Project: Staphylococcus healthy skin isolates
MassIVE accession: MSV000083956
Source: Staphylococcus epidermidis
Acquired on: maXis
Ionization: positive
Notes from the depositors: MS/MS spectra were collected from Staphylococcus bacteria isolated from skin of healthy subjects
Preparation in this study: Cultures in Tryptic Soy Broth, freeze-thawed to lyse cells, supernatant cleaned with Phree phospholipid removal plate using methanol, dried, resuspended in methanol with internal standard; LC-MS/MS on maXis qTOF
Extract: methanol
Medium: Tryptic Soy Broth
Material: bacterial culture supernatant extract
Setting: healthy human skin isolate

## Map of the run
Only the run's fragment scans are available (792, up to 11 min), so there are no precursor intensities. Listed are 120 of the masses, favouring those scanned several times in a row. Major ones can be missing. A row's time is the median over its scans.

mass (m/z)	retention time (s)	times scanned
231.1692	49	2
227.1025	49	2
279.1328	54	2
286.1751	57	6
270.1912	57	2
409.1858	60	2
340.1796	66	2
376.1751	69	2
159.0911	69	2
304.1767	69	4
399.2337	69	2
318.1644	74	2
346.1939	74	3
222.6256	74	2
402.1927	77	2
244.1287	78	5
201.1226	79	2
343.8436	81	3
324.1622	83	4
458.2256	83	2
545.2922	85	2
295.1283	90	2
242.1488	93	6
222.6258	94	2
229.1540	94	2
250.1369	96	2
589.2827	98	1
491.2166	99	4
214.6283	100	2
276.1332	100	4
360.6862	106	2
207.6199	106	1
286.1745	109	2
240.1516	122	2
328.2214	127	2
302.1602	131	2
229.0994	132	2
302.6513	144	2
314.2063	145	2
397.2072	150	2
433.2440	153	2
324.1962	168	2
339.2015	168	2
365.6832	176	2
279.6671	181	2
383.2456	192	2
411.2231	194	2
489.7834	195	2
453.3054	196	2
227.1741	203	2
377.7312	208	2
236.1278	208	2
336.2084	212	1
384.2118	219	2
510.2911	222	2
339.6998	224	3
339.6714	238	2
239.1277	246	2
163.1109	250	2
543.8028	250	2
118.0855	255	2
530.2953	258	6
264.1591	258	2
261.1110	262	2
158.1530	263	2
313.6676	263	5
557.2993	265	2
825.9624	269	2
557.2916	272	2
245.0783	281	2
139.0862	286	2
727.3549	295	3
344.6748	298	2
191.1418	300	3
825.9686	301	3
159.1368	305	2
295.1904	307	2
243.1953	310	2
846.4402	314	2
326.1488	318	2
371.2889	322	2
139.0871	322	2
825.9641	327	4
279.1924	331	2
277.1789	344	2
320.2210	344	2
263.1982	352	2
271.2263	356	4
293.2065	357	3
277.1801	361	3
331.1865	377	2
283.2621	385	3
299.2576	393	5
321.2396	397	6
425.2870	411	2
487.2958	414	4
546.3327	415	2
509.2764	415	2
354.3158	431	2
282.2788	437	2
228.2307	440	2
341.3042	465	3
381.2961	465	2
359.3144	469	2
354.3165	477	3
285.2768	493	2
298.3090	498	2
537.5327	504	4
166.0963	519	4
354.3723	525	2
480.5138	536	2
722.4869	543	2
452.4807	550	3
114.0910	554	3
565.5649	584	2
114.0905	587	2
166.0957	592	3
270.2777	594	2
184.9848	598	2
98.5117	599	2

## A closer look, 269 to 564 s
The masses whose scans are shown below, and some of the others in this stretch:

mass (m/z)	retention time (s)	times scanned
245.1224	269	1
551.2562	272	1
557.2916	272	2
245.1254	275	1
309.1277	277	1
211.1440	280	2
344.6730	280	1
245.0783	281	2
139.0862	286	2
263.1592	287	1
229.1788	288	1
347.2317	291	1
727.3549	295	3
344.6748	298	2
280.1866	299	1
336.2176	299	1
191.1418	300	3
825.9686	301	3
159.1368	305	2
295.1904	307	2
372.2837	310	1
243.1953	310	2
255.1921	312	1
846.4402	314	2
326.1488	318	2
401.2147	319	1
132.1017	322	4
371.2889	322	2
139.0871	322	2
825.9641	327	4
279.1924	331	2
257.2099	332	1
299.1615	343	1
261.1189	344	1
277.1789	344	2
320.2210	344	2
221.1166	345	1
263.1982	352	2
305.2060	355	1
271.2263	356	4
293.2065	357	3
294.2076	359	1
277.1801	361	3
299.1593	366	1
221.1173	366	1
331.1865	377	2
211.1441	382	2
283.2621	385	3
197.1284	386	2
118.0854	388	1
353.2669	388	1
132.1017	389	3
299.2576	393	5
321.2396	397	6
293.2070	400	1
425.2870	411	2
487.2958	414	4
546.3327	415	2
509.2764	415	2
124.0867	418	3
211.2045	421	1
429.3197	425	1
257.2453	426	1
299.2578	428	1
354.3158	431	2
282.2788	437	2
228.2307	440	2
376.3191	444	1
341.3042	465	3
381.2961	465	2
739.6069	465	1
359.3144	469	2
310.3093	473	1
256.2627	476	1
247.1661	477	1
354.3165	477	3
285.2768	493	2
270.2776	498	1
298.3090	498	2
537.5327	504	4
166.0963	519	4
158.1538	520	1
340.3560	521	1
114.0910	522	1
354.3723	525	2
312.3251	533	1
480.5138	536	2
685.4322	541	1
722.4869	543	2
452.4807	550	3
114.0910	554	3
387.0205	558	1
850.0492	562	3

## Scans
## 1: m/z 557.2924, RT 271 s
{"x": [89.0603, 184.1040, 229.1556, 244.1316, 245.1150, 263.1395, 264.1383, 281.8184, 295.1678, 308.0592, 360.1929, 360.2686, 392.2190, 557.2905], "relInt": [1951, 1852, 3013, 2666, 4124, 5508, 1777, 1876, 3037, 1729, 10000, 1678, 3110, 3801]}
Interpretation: Ion C29H41N4O7+, likely [M+H]+ of C29H40N4O7; structure open. This scan alone may not settle the call. Estimated probability 0.72.
Annotated peaks: 557.2905 C29H41N4O7+ precursor; 360.2686 C26H34N+; 264.1383 C18H18NO+; 263.1395 C14H19N2O3+; 229.1556 C11H21N2O3+

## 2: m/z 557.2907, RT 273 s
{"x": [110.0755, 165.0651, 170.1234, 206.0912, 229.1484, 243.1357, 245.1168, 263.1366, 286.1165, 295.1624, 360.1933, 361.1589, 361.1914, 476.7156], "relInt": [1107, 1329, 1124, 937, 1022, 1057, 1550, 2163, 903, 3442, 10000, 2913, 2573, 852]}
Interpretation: Tentative composition C29H41N4O7+. This scan alone may not settle the call. Estimated probability 0.68.
Annotated peaks: 286.1165 C15H16N3O3+; 245.1168 C15H17O3+; 206.0912 C10H12N3O2+; 165.0651 C8H9N2O2+

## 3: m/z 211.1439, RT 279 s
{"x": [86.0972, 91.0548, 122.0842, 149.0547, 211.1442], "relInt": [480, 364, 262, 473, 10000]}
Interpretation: Ion C11H19N2O2+, likely [M+H]+ of C11H18N2O2; structure open. Estimated probability 0.79.
Annotated peaks: 211.1442 C11H19N2O2+ precursor; 91.0548 C7H7+; 86.0972 C5H12N+

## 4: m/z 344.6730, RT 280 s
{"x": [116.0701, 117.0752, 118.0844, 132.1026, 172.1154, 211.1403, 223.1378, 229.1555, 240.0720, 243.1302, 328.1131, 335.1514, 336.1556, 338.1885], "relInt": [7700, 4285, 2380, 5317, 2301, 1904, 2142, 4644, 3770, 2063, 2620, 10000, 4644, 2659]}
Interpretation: By mass alone: 118.0844 C5H12NO2+, 116.0701 C5H10NO2+. No confident formula. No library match.

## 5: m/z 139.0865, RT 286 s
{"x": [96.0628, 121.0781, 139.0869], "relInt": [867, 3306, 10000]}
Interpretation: Composition C7H11N2O+; not identified further. This scan alone may not settle the call.

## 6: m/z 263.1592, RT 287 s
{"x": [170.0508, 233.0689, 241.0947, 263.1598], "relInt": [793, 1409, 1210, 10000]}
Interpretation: Tentative composition C14H24NaO3+. This ion alone may not settle the call.

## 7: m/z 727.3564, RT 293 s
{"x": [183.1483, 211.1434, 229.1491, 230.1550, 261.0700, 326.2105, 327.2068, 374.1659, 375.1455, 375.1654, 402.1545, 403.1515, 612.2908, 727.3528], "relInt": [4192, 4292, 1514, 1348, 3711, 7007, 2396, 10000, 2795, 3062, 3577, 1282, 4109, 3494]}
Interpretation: No confident formula. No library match.

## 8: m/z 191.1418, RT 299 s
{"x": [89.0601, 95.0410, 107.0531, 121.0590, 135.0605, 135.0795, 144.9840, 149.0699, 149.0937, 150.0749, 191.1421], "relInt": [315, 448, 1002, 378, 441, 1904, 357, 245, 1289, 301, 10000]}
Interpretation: Tentative composition C13H19O+. This scan alone may not settle the call.

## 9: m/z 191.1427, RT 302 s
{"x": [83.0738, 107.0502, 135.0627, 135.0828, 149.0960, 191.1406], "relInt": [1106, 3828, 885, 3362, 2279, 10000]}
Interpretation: Tentative composition C13H19O+. Estimated probability 0.85.
Candidates for C13H18O [M+H]+, with the chance of each: 1-ethoxy-4-pent-4-enylbenzene, C=CCCCc1ccc(OCC)cc1 (0.14); 1-ethoxy-4-(3-methylbut-3-enyl)benzene, C=C(C)CCc1ccc(OCC)cc1 (0.03); other (0.83)
Annotated peaks: 191.1406 C13H19O+ precursor; 149.0960 C10H13O+ loss of C3H6; 107.0502 C7H7O+ loss of C6H12

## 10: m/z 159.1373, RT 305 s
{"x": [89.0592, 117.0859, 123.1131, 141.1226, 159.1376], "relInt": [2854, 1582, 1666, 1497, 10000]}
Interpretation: Ion C9H19O2+, likely [M+H]+ of C9H18O2; structure open.

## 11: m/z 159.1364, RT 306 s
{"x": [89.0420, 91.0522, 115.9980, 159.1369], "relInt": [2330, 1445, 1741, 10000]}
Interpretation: Composition C9H19O2+; not identified further. This scan alone may not settle the call.

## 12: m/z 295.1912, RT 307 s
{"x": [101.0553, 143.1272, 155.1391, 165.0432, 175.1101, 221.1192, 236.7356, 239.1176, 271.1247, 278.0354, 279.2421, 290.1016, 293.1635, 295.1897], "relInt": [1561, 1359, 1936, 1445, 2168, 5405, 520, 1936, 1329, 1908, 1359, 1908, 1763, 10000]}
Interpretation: Composition C17H27O4+; not identified further. This scan alone may not settle the call.

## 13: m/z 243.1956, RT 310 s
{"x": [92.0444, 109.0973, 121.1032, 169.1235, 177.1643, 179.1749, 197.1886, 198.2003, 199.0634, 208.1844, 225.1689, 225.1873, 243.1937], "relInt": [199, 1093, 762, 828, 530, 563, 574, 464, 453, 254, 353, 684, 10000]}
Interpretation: Tentative composition C14H27O3+. This scan alone may not settle the call.

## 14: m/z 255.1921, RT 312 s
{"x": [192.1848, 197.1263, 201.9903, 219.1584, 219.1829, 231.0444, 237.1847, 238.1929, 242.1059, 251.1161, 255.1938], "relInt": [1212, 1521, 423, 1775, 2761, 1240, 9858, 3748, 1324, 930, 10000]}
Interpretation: Tentative composition C15H27O3+. This scan alone may not settle the call. Estimated probability 0.85.
Candidates for C15H26O3 [M+H]+, with the chance of each: 5-hydroxyculmorin, CC1(C)C(O)CCC2(C)C3C(O)CC2(C)C(O)C31 (0.29); other (0.71)
Annotated peaks: 255.1938 C15H27O3+ precursor; 237.1847 C15H25O2+ loss of H2O

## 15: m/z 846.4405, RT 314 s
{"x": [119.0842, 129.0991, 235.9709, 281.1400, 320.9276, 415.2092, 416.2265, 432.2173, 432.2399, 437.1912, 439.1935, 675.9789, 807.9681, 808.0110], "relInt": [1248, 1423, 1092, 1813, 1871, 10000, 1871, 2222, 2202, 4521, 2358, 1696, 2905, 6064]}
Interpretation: Tentative composition C48H64NO12+. This ion alone may not settle the call. Estimated probability 0.76.
Annotated peaks: 416.2265 C20H34NO8+; 281.1400 C15H21O5+; 119.0842 C9H11+

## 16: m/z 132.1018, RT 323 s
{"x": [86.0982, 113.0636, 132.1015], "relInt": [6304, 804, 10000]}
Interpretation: Ion C6H14NO2+, likely [M+H]+ of C6H13NO2; structure open. Estimated probability 0.92. Class: Carboxylic acids and derivatives. This scan alone may not settle the call.
Candidates for C6H13NO2 [M+H]+, with the chance of each: Leucine, CC(C)CC(N)C(=O)O (0.45); Isoleucine, CCC(C)C(N)C(=O)O (0.07); other (0.48)
Annotated peaks: 132.1015 C6H14NO2+ precursor; 86.0982 C5H12N+ loss of CH2O2

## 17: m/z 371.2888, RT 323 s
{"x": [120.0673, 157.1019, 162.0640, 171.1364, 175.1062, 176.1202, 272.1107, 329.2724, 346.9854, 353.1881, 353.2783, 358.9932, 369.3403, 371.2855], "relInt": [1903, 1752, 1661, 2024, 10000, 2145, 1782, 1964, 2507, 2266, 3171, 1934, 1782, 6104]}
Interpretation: Tentative composition C20H39N2O4+. This scan alone may not settle the call.

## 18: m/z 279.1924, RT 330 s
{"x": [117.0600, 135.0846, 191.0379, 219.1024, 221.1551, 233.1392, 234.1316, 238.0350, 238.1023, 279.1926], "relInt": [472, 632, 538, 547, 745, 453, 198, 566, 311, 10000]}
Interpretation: Tentative composition C20H24N+. The selected precursor is its M+1 isotope peak.

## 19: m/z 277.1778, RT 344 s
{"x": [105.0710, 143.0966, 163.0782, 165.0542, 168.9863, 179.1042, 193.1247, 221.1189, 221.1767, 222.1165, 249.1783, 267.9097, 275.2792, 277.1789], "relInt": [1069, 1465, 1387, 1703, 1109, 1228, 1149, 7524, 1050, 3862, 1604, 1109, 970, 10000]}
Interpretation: Tentative composition C17H25O3+. This scan alone may not settle the call.

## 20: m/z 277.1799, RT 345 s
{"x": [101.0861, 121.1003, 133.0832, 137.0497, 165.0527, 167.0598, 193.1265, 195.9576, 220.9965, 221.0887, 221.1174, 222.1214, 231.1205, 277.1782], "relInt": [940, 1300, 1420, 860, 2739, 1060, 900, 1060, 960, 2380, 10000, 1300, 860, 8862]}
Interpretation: Tentative composition C17H25O3+. This scan alone may not settle the call. Estimated probability 0.80.
Annotated peaks: 277.1782 C17H25O3+ precursor; 221.1174 C13H17O3+ loss of C4H8; 165.0527 C9H9O3+; 121.1003 C9H13+

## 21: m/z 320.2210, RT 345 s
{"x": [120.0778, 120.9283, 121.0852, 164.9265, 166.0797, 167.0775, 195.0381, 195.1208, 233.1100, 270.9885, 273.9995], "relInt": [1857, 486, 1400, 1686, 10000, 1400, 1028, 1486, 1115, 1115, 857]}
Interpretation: Composition C19H30NO3+; not identified further. This scan alone may not settle the call. Much of the strong signal is not assigned to this ion.

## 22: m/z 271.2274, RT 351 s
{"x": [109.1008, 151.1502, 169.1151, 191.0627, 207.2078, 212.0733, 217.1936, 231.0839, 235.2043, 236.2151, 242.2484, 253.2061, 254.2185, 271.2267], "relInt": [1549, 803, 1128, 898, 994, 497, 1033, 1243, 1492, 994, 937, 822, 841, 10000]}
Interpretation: Tentative composition C16H31O3+. This scan alone may not settle the call.

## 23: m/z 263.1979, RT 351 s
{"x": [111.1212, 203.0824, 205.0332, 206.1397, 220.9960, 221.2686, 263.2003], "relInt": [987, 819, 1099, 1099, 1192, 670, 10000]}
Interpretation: Tentative composition C15H28NaO2+. This ion alone may not settle the call.

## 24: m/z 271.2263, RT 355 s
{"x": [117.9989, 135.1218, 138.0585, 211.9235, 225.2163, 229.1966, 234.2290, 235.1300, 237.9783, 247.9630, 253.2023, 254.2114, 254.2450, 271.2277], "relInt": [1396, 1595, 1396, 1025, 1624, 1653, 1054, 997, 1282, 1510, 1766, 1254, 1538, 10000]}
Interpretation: Tentative composition C16H31O3+. This scan alone may not settle the call. Much of the strong signal is not assigned to this ion.

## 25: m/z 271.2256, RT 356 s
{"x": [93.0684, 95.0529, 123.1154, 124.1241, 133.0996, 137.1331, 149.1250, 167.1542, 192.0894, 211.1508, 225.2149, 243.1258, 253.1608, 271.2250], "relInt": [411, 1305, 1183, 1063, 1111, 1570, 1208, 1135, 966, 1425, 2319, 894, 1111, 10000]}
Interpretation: Tentative composition C16H31O3+. This scan alone may not settle the call.

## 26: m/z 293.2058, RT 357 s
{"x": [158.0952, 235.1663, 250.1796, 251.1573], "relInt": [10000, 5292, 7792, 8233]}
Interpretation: Tentative composition C16H30NaO3+. This ion alone may not settle the call.

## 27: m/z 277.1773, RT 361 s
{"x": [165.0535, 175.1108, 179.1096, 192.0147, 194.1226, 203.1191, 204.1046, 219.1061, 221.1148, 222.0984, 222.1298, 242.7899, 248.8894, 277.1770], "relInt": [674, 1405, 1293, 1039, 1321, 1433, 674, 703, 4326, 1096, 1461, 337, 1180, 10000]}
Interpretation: Composition C17H25O3+; not identified further. This scan alone may not settle the call.

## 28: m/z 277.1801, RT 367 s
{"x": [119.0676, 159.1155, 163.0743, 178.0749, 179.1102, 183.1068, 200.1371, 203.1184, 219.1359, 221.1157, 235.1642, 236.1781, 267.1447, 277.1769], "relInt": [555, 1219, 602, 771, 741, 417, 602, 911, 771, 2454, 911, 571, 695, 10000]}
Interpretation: Composition C17H25O3+; not identified further. This scan alone may not settle the call.

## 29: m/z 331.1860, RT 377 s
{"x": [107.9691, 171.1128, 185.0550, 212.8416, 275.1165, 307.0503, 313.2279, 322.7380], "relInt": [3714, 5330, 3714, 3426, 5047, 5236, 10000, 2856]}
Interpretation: Tentative composition C20H27O4+. This scan alone may not settle the call.

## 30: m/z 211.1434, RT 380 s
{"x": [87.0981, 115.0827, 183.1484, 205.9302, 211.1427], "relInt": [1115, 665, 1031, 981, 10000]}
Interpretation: Tentative composition C11H19N2O2+.

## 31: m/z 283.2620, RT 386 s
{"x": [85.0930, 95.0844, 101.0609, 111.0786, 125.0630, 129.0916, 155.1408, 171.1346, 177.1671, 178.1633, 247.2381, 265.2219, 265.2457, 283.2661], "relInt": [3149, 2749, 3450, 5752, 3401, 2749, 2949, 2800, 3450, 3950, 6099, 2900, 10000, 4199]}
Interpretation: Tentative composition C18H35O2+. Much of the strong signal is not assigned to this ion.

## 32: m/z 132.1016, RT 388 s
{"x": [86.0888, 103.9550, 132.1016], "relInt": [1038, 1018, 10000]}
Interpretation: Composition C6H14NO2+; not identified further. This scan alone may not settle the call.

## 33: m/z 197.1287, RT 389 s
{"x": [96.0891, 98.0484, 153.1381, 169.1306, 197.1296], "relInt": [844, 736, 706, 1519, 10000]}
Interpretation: Composition C10H17N2O2+; not identified further. This scan alone may not settle the call.

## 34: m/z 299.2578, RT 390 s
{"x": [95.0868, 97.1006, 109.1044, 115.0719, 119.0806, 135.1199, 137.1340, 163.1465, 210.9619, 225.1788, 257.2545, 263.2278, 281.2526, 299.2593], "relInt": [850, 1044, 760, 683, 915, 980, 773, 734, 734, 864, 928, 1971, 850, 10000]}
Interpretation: Tentative composition C18H35O3+.

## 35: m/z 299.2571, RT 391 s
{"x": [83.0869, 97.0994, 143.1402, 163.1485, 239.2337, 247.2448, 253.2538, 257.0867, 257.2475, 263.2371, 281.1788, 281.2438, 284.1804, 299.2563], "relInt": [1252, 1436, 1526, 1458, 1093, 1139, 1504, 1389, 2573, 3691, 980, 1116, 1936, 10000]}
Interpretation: Ion C18H35O3+, likely [M+H]+ of C18H34O3; structure open. Estimated probability 0.89. Class: Fatty Acyls.
Candidates, with the chance of each: FA 18:1+1O, CCCCCCCCC1OC1CCCCCCCC(=O)O as [M+H]+ (0.39); 9,10-Dihydroxystearic acid, CCCCCCCCC(O)C(O)CCCCCCCC(=O)O as [M+H-H2O]+ (0.06); 6-(5-octyloxolan-2-yl)hexanoic acid, CCCCCCCCC1CCC(CCCCCC(=O)O)O1 as [M+H]+ (0.03); other (0.52)
Annotated peaks: 299.2563 C18H35O3+ precursor; 281.2438 C18H33O2+ loss of H2O; 263.2371 C18H31O+ loss of 2 H2O; 257.2475 C16H33O2+ loss of C2H2O; 253.2538 C17H33O+ loss of CH2O2; 239.2337 C16H31O+ loss of C2H4O2; 163.1485 C12H19+; 97.0994 C7H13+; 83.0869 C6H11+

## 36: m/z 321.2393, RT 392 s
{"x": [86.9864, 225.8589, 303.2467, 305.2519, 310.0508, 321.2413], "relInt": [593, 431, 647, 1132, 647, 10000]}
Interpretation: Comes out with scan 35, and together they fit one molecule, C18H34O3, as [M+H]+ there and [M+Na]+ here. That would make the ion C18H34NaO3+.

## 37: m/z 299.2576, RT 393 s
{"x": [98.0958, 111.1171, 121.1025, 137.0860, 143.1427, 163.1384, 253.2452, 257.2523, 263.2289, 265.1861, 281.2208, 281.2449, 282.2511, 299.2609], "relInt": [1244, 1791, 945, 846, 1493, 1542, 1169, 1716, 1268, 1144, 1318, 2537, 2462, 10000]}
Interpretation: Composition C18H35O3+; not identified further. This scan alone may not settle the call.

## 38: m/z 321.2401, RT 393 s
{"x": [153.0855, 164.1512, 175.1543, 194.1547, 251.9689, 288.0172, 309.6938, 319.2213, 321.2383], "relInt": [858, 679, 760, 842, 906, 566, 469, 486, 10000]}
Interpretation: Elutes with scan 35, and the two masses fit one molecule, C18H34O3, as [M+H]+ there and [M+Na]+ here. The ion is then C18H34NaO3+.

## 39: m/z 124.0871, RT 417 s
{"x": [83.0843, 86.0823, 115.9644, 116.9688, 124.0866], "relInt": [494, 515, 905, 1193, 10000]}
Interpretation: Tentative composition C6H10N3+. This scan alone may not settle the call.

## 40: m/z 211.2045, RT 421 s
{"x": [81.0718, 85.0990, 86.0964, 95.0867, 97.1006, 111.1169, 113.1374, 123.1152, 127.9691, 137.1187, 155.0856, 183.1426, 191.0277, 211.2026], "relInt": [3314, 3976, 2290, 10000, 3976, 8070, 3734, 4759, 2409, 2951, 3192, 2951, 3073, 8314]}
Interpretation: By mass alone: 111.1169 C8H15+, 97.1006 C7H13+, 95.0867 C7H11+. No confident formula. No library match.

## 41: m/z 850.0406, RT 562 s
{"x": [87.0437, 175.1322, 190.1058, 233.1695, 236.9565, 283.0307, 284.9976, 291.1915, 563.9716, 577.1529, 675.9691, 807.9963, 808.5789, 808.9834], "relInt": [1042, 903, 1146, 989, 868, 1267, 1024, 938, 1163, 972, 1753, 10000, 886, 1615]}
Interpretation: Neutral losses: C3H6 to 807.9963. By mass alone: 87.0437 C4H7O2+. No confident formula. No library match.

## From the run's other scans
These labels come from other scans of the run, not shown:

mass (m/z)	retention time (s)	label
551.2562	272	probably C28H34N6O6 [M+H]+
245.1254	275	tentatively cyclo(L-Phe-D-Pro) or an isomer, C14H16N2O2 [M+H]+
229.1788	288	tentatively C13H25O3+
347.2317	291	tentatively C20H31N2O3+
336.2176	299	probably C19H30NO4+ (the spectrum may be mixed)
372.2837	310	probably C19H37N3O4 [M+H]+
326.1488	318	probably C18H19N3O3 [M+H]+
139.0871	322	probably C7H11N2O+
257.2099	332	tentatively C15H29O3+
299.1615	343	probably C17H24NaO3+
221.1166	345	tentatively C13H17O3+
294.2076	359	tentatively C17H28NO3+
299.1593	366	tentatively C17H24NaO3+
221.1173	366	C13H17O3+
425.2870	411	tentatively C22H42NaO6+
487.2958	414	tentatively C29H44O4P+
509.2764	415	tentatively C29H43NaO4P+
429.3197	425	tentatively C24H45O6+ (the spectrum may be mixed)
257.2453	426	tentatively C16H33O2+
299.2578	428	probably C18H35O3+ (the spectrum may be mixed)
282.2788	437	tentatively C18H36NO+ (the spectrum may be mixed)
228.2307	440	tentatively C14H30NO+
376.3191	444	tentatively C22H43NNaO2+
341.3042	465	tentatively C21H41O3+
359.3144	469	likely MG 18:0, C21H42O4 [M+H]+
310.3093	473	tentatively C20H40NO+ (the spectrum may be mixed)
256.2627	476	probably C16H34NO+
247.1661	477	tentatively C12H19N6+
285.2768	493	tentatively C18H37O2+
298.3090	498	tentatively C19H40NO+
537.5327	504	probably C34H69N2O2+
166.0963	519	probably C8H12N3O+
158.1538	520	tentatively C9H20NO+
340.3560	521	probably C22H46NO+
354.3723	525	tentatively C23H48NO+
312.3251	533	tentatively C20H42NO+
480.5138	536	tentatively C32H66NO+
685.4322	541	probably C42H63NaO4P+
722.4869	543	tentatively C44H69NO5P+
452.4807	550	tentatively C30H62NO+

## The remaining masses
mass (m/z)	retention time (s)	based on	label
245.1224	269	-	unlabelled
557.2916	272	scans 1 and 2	probably C29H40N4O7 [M+H]+
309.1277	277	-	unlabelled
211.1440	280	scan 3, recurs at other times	probably C11H18N2O2 [M+H]+ (perhaps background, or a peak's tail)
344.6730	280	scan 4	unlabelled
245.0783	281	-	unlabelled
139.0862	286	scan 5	probably C7H11N2O+
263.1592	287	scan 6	tentatively C14H24NaO3+
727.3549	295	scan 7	unlabelled
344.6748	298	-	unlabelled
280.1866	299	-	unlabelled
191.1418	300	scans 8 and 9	tentatively C13H19O+
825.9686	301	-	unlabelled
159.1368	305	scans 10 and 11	probably C9H18O2 [M+H]+
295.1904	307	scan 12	probably C17H27O4+
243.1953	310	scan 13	tentatively C14H27O3+
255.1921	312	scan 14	tentatively C15H27O3+
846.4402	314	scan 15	tentatively C48H64NO12+
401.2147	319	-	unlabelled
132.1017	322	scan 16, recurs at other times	probably C6H13NO2 [M+H]+ (perhaps background, or a peak's tail)
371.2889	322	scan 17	tentatively C20H39N2O4+
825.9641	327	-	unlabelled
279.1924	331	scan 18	perhaps an isotope peak of C20H24N+
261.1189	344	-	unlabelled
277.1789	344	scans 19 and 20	tentatively C17H25O3+
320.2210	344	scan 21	probably C19H30NO3+ (the spectrum may be mixed)
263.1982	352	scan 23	tentatively C15H28NaO2+
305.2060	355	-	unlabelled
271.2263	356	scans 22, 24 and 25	tentatively C16H31O3+
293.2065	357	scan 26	tentatively C16H30NaO3+
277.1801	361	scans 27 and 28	probably C17H25O3+
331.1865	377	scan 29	tentatively C20H27O4+
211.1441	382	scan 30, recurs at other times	tentatively C11H19N2O2+ (perhaps background, or a peak's tail)
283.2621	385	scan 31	tentatively C18H35O2+ (the spectrum may be mixed)
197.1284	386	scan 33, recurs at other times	probably C10H17N2O2+ (perhaps background, or a peak's tail)
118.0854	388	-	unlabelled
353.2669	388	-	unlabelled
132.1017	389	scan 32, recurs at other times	probably C6H14NO2+ (perhaps background, or a peak's tail)
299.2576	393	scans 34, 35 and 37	probably C18H34O3 [M+H]+
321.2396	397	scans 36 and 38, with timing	probably [M+Na]+ of the molecule that gives 299.2576 (C18H34O3)
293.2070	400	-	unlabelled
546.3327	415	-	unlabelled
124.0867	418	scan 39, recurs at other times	tentatively C6H10N3+ (perhaps background, or a peak's tail)
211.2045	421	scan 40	unlabelled
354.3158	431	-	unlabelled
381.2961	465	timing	probably [M+Na]+ of the molecule that gives 359.3144 (likely MG 18:0)
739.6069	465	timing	probably [2M+Na]+ of the molecule that gives 359.3144 (likely MG 18:0)
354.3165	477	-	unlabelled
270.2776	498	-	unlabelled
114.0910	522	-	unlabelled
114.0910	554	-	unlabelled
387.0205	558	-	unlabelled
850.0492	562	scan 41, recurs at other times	unlabelled (perhaps background, or a peak's tail)

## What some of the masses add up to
- At 393 s, 2 masses probably come from one molecule, C18H34O3: 299.2576 [M+H]+ and 321.2396 [M+Na]+.
- At 469 s, 3 masses probably come from one molecule, likely MG 18:0 (C21H42O4): 359.3144 [M+H]+, 381.2961 [M+Na]+ and 739.6069 [2M+Na]+.